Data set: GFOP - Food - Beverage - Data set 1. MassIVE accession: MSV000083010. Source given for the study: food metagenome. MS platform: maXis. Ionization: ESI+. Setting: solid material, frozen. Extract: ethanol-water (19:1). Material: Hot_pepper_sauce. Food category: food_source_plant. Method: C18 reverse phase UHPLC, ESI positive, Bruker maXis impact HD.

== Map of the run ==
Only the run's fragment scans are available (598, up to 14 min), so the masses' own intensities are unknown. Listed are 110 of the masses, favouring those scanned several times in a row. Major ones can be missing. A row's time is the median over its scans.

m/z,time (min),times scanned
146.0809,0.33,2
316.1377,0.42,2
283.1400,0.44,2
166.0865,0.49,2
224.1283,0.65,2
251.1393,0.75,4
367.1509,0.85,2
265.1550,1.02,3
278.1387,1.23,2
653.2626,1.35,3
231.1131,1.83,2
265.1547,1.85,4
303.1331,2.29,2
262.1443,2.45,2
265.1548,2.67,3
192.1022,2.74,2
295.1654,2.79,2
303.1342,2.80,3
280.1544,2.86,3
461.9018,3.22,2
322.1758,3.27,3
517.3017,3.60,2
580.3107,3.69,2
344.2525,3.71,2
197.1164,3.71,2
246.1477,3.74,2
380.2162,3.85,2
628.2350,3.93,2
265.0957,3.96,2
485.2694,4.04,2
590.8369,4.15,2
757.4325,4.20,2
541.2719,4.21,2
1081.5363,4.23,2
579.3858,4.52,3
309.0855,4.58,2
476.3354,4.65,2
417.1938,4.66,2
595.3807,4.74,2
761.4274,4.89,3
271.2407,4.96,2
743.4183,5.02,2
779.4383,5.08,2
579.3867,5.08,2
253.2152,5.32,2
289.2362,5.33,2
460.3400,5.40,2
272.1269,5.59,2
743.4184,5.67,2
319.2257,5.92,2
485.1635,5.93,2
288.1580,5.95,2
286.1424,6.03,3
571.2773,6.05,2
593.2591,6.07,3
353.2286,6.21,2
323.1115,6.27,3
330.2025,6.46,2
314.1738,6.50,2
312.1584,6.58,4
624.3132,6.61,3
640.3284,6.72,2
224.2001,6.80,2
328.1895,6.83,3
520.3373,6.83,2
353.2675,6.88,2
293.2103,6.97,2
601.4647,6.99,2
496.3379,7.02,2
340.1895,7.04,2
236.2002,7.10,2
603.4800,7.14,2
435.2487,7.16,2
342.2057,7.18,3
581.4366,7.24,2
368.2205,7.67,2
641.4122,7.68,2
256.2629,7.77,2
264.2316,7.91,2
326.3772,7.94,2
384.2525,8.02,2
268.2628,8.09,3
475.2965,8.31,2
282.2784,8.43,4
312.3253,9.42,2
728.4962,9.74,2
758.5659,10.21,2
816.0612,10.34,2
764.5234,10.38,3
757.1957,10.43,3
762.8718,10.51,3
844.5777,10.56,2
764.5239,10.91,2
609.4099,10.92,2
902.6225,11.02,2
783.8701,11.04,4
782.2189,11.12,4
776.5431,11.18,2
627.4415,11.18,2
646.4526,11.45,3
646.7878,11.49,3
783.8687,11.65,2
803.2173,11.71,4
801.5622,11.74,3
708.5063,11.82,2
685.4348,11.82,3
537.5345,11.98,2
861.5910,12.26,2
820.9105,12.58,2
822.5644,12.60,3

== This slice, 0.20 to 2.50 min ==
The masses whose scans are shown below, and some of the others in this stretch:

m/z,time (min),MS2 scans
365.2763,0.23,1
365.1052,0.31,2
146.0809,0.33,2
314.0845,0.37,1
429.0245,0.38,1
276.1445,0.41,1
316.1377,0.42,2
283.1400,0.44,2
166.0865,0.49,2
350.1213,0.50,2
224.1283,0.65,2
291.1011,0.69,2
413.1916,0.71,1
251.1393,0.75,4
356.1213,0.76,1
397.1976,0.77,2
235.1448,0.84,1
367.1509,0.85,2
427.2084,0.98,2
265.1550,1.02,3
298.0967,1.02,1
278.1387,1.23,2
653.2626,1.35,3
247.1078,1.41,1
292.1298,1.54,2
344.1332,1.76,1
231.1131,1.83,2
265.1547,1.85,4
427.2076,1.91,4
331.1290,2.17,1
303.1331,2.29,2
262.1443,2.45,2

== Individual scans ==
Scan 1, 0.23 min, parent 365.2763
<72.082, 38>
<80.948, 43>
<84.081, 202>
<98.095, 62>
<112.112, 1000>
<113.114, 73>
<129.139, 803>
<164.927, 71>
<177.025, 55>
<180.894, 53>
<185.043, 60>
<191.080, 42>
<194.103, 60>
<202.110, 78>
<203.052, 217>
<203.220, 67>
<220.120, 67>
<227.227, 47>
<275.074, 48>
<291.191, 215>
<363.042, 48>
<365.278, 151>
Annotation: Small ions: 129.139 C7H17N2+, 112.112 C7H14N+, 84.081 C5H10N+. Possible markers: 84.081 (lysine or pipecolate immonium).

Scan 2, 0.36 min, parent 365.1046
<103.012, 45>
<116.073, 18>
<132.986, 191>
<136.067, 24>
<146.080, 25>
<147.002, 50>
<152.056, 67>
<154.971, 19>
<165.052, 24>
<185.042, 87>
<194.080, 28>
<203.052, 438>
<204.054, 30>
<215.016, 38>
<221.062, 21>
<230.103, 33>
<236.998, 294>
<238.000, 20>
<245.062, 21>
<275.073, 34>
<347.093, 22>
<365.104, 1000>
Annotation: Precursor loses C6H10O5 to 203.052, C6H12O6 to 185.042. Likely formula C12H22O11 ([M+Na]+, ion C12H22NaO11+).

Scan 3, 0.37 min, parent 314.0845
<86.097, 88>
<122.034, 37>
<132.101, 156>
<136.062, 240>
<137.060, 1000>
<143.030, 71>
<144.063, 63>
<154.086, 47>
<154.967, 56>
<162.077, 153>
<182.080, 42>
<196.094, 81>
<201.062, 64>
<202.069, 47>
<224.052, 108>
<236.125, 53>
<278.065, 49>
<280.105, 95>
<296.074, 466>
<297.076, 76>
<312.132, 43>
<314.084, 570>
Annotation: Precursor loses H2O to 296.074. Tentatively Toyocamycin, N#Cc1cn(C2OC(CO)C(O)C2O)c2ncnc(N)c12 (C12H13N5O4, [M+Na]+). Estimated probability 0.58.
Chance of each structure for C12H13N5O4 [M+Na]+:
  Toyocamycin, N#Cc1cn(C2OC(CO)C(O)C2O)c2ncnc(N)c12 0.58
  not listed 0.42

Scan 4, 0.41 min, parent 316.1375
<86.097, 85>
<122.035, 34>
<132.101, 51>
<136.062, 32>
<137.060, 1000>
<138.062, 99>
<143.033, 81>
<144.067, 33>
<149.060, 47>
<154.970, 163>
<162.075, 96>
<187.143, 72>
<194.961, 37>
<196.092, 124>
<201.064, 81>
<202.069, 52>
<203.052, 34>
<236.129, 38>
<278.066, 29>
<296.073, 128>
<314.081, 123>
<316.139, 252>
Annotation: Likely formula C12H23NO7 ([M+Na]+, ion C12H23NNaO7+). This scan alone may not settle the call. Estimated probability 0.92.
Chance of each structure for C12H23NO7 [M+Na]+:
  CC(C)CC(NC(C=O)C(O)C(O)C(O)CO)C(=O)O 0.12
  CCC(C)C(NC(C=O)C(O)C(O)C(O)CO)C(=O)O (in silico) 0.09
  CC(C)CC(NC1OC(CO)C(O)C(O)C1O)C(=O)O 0.03
  not listed 0.76

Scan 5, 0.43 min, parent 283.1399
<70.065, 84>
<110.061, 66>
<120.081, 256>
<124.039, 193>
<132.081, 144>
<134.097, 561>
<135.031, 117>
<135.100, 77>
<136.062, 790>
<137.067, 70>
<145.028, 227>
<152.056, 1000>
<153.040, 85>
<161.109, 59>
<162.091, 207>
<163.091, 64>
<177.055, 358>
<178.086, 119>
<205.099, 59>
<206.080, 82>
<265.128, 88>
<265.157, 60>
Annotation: Best ion formula, uncertain: C12H19N4O4+. This scan alone may not settle the call.

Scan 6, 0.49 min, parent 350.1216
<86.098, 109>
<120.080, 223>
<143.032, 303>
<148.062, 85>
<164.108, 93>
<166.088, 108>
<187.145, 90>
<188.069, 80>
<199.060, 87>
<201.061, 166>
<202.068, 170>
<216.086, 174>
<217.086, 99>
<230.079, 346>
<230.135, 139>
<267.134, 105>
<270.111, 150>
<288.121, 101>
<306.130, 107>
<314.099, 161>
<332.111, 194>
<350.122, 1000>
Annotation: Precursor loses H2O to 332.111, C6H10O5 to 188.069. Small ions: 120.080 C8H10N+. Possible markers: 120.080 (phenylalanine immonium). Tentative formulas, best first: C15H21NNaO7+, score 0.17.

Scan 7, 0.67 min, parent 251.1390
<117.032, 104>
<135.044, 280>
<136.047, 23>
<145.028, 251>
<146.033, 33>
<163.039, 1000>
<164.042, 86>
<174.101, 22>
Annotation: [M+H]+ of C13H18N2O3; a weak lead is Caffeoyl putrescin, NCCCCNC(=O)C=Cc1ccc(O)c(O)c1 or something close to it. This scan alone may not settle the call. Estimated probability 0.55.
Chance of each structure for C13H18N2O3 [M+H]+:
  Caffeoyl putrescin, NCCCCNC(=O)C=Cc1ccc(O)c(O)c1 0.39
  not listed 0.61

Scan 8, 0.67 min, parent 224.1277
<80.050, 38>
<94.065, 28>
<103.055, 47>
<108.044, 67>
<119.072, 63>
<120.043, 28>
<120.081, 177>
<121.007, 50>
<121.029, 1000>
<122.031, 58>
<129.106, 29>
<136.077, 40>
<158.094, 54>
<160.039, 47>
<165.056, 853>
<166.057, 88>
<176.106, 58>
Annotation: Precursor loses C3H9N to 165.056. Likely formula C12H18NO3 ([M]+, ion C12H18NO3+). This scan alone may not settle the call. Estimated probability 0.76.
Chance of each structure for C12H18NO3 [M]+:
  4-Hydroxybenzoylcholine, C[N+](C)(C)CCOC(=O)c1ccc(O)cc1 0.24
  not listed 0.76

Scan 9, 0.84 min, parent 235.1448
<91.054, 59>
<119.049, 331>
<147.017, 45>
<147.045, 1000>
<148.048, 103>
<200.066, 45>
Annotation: Tentatively Coumaroyl putrescin, NCCCCNC(=O)C=Cc1ccc(O)cc1 (C13H18N2O2, [M+H]+). Estimated probability 0.58.
Chance of each structure for C13H18N2O2 [M+H]+:
  Coumaroyl putrescin, NCCCCNC(=O)C=Cc1ccc(O)cc1 0.58
  not listed 0.42

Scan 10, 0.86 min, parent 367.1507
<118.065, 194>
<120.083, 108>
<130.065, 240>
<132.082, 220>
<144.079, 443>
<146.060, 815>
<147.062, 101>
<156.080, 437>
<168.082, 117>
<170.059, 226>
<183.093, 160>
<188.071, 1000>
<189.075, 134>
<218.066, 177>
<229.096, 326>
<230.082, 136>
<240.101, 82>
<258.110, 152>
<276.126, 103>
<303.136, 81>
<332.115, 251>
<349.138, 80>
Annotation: Precursor loses H2O + NH3 to 332.115. Fragments: 188.071 C11H10NO2+, 156.080 C11H10N+, 146.060 C9H8NO+. Likely 1-beta-D-Glucopyranosyl-L-tryptophan, NC(Cc1cn(C2OC(CO)C(O)C(O)C2O)c2ccccc12)C(=O)O (C17H22N2O7, [M+H]+). Estimated probability 0.70.
Chance of each structure for C17H22N2O7 [M+H]+:
  1-beta-D-Glucopyranosyl-L-tryptophan, NC(Cc1cn(C2OC(CO)C(O)C(O)C2O)c2ccccc12)C(=O)O 0.70
  Tryptophan 2-C-mannoside, NC(Cc1c(C2OC(CO)C(O)C(O)C2O)[nH]c2ccccc12)C(=O)O 0.09
  not listed 0.21

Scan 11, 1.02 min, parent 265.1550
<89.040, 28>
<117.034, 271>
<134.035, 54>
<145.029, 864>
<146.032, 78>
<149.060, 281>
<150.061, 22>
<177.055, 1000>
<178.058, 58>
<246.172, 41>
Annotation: Likely formula C14H20N2O3 ([M+H]+, ion C14H21N2O3+). This scan alone may not settle the call. Estimated probability 0.78.

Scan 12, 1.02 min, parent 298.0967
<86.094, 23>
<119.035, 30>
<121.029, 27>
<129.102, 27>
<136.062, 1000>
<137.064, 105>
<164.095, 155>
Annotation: Likely 5'-methylthioadenosine, CSCC1OC(n2cnc3c(N)ncnc32)C(O)C1O (C11H15N5O3S, [M+H]+). Estimated probability 0.72.
Chance of each structure for C11H15N5O3S [M+H]+:
  5'-methylthioadenosine, CSCC1OC(n2cnc3c(N)ncnc32)C(O)C1O 0.72
  not listed 0.28

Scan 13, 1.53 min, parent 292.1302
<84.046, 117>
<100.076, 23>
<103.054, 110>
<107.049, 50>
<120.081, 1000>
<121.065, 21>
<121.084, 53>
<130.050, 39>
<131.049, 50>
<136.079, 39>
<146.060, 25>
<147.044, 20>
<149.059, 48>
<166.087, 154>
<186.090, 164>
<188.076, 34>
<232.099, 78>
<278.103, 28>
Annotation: Best ion formula, uncertain: C14H18N3O4+. This scan alone may not settle the call. Estimated probability 0.85.
Chance of each structure for C14H17N3O4 [M+H]+:
  NC(CO)C(=O)NC(Cc1c[nH]c2ccccc12)C(=O)O 0.27
  not listed 0.73

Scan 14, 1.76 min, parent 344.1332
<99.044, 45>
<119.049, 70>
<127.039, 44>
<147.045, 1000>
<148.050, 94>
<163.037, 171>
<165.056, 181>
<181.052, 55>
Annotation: Likely formula C15H18O8 ([M+NH4]+, ion C15H22NO8+). This scan alone may not settle the call. Estimated probability 0.87.
Chance of each structure for C15H18O8 [M+NH4]+:
  O=C(O)C=Cc1ccccc1OC1OC(CO)C(O)C(O)C1O 0.24
  O=C(C=Cc1ccccc1O)OC1OC(CO)C(O)C(O)C1O 0.03
  not listed 0.73

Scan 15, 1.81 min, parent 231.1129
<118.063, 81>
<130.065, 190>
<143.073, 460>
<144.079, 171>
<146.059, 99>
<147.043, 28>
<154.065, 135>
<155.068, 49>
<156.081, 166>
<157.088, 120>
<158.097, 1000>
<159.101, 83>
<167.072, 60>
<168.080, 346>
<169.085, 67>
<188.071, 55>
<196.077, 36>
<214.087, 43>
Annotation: Putatively Tetrahydroharman-3-carboxylic acid (C13H14N2O2, [M+H]+): CC1NC(C(=O)O)Cc2c1[nH]c1ccccc21

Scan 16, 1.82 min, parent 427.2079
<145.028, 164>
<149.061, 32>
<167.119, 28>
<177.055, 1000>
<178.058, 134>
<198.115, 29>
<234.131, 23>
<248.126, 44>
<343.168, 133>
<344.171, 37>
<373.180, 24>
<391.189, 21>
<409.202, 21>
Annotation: Peaks explained: 248.126 C14H18NO3+, 177.055 C10H9O3+, 145.028 C9H5O2+. Likely formula C20H30N2O8 ([M+H]+, ion C20H31N2O8+). Estimated probability 0.95.
Chance of each structure for C20H30N2O8 [M+H]+:
  COc1cc(C=CC(=O)NCCCCNCC(=O)C(O)C(O)C(O)CO)ccc1O (in silico) 0.21
  not listed 0.79

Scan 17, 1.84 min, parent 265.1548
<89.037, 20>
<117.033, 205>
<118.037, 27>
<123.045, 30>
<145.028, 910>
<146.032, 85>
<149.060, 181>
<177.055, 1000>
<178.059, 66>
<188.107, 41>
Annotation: [M+H]+, C14H20N2O3, COc1cc(C=CC(=O)NCCCCN)ccc1O, Feruloylputrescine [level 2]

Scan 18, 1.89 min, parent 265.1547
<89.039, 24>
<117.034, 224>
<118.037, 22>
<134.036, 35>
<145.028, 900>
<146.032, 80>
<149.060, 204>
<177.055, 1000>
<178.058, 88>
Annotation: Neutral formula C14H20N2O3 ([M+H]+); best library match Feruloylputrescine, SMILES COc1cc(C=CC(=O)NCCCCN)ccc1O. A positional isomer or stereoisomer could give the same spectrum.

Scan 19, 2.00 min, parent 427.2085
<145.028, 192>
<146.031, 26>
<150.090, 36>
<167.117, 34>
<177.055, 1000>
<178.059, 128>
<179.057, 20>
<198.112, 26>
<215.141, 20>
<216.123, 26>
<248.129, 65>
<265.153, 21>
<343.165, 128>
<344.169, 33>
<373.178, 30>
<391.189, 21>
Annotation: Likely formula C20H30N2O8 ([M+H]+, ion C20H31N2O8+). Estimated probability 0.95. Class: Cinnamic acids and derivatives.
Chance of each structure for C20H30N2O8 [M+H]+:
  COc1cc(C=CC(=O)NCCCCNCC(=O)C(O)C(O)C(O)CO)ccc1O (in silico) 0.21
  not listed 0.79

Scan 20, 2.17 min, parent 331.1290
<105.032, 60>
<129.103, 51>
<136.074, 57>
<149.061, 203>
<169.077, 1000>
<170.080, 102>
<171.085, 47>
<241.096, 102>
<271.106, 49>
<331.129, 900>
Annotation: Precursor loses C6H10O5 to 169.077. Small ions: 129.103 C6H13N2O+.

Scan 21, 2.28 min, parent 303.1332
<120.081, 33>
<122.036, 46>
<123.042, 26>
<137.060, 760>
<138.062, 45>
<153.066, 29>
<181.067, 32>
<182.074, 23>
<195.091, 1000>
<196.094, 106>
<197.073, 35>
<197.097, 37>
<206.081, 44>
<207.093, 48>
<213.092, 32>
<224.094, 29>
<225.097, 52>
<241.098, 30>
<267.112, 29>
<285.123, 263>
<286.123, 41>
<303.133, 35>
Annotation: Fragments: 285.123 C16H17N2O3+, 206.081 C11H12NO3+, 195.091 C13H11N2+, 137.060 C8H9O2+. Best ion formula, uncertain: C16H19N2O4+. Estimated probability 0.69.

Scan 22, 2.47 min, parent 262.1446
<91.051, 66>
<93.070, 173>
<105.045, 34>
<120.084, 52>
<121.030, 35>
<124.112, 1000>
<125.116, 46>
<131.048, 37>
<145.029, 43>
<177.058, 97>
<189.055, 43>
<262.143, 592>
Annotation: Peaks explained: 145.029 C9H5O2+, 124.112 C8H14N+, 93.070 C7H9+. [M+H]+ of C15H19NO3; a weak lead is Cochlearine, CN1C2CCC1CC(OC(=O)c1cccc(O)c1)C2 or something close to it. Estimated probability 0.53.
Chance of each structure for C15H19NO3 [M+H]+:
  Cochlearine, CN1C2CCC1CC(OC(=O)c1cccc(O)c1)C2 0.39
  O-(4-Hydroxybenzoyl)tropine, CN1C2CCC1CC(OC(=O)c1ccc(O)cc1)C2 0.30
  not listed 0.31

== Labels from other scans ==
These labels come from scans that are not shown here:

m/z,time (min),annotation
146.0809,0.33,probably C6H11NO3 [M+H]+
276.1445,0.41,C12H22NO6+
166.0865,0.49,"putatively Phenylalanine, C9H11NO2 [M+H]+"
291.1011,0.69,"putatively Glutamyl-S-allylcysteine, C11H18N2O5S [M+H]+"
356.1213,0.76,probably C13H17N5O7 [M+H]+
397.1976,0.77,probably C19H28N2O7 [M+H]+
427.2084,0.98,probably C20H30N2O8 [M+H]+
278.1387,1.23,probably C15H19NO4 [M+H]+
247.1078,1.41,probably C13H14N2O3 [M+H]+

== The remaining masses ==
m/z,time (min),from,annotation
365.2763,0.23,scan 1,unassigned
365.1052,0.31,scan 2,probably C12H22O11 [M+Na]+
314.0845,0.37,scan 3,"tentatively Toyocamycin, C12H13N5O4 [M+Na]+"
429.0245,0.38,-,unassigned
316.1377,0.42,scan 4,probably C12H23NO7 [M+Na]+
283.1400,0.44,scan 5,tentatively C12H19N4O4+
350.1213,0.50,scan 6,unassigned
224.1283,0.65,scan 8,probably C12H18NO3 [M]+
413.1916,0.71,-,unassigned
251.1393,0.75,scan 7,"tentatively Caffeoyl putrescin or an isomer, C13H18N2O3 [M+H]+"
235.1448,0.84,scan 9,"tentatively Coumaroyl putrescin, C13H18N2O2 [M+H]+"
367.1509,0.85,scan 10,"likely 1-beta-D-Glucopyranosyl-L-tryptophan, C17H22N2O7 [M+H]+"
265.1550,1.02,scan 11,probably C14H20N2O3 [M+H]+
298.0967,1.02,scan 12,"likely 5'-methylthioadenosine, C11H15N5O3S [M+H]+"
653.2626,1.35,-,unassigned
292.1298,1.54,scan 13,tentatively C14H18N3O4+
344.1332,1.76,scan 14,probably C15H18O8 [M+NH4]+
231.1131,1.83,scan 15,"putatively Tetrahydroharman-3-carboxylic acid, C13H14N2O2 [M+H]+"
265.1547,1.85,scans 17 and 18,"putatively Feruloylputrescine, C14H20N2O3 [M+H]+"
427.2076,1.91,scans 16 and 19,probably C20H30N2O8 [M+H]+
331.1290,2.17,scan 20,unassigned
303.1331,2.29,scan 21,tentatively C16H19N2O4+
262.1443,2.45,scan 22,"tentatively Cochlearine or an isomer, C15H19NO3 [M+H]+"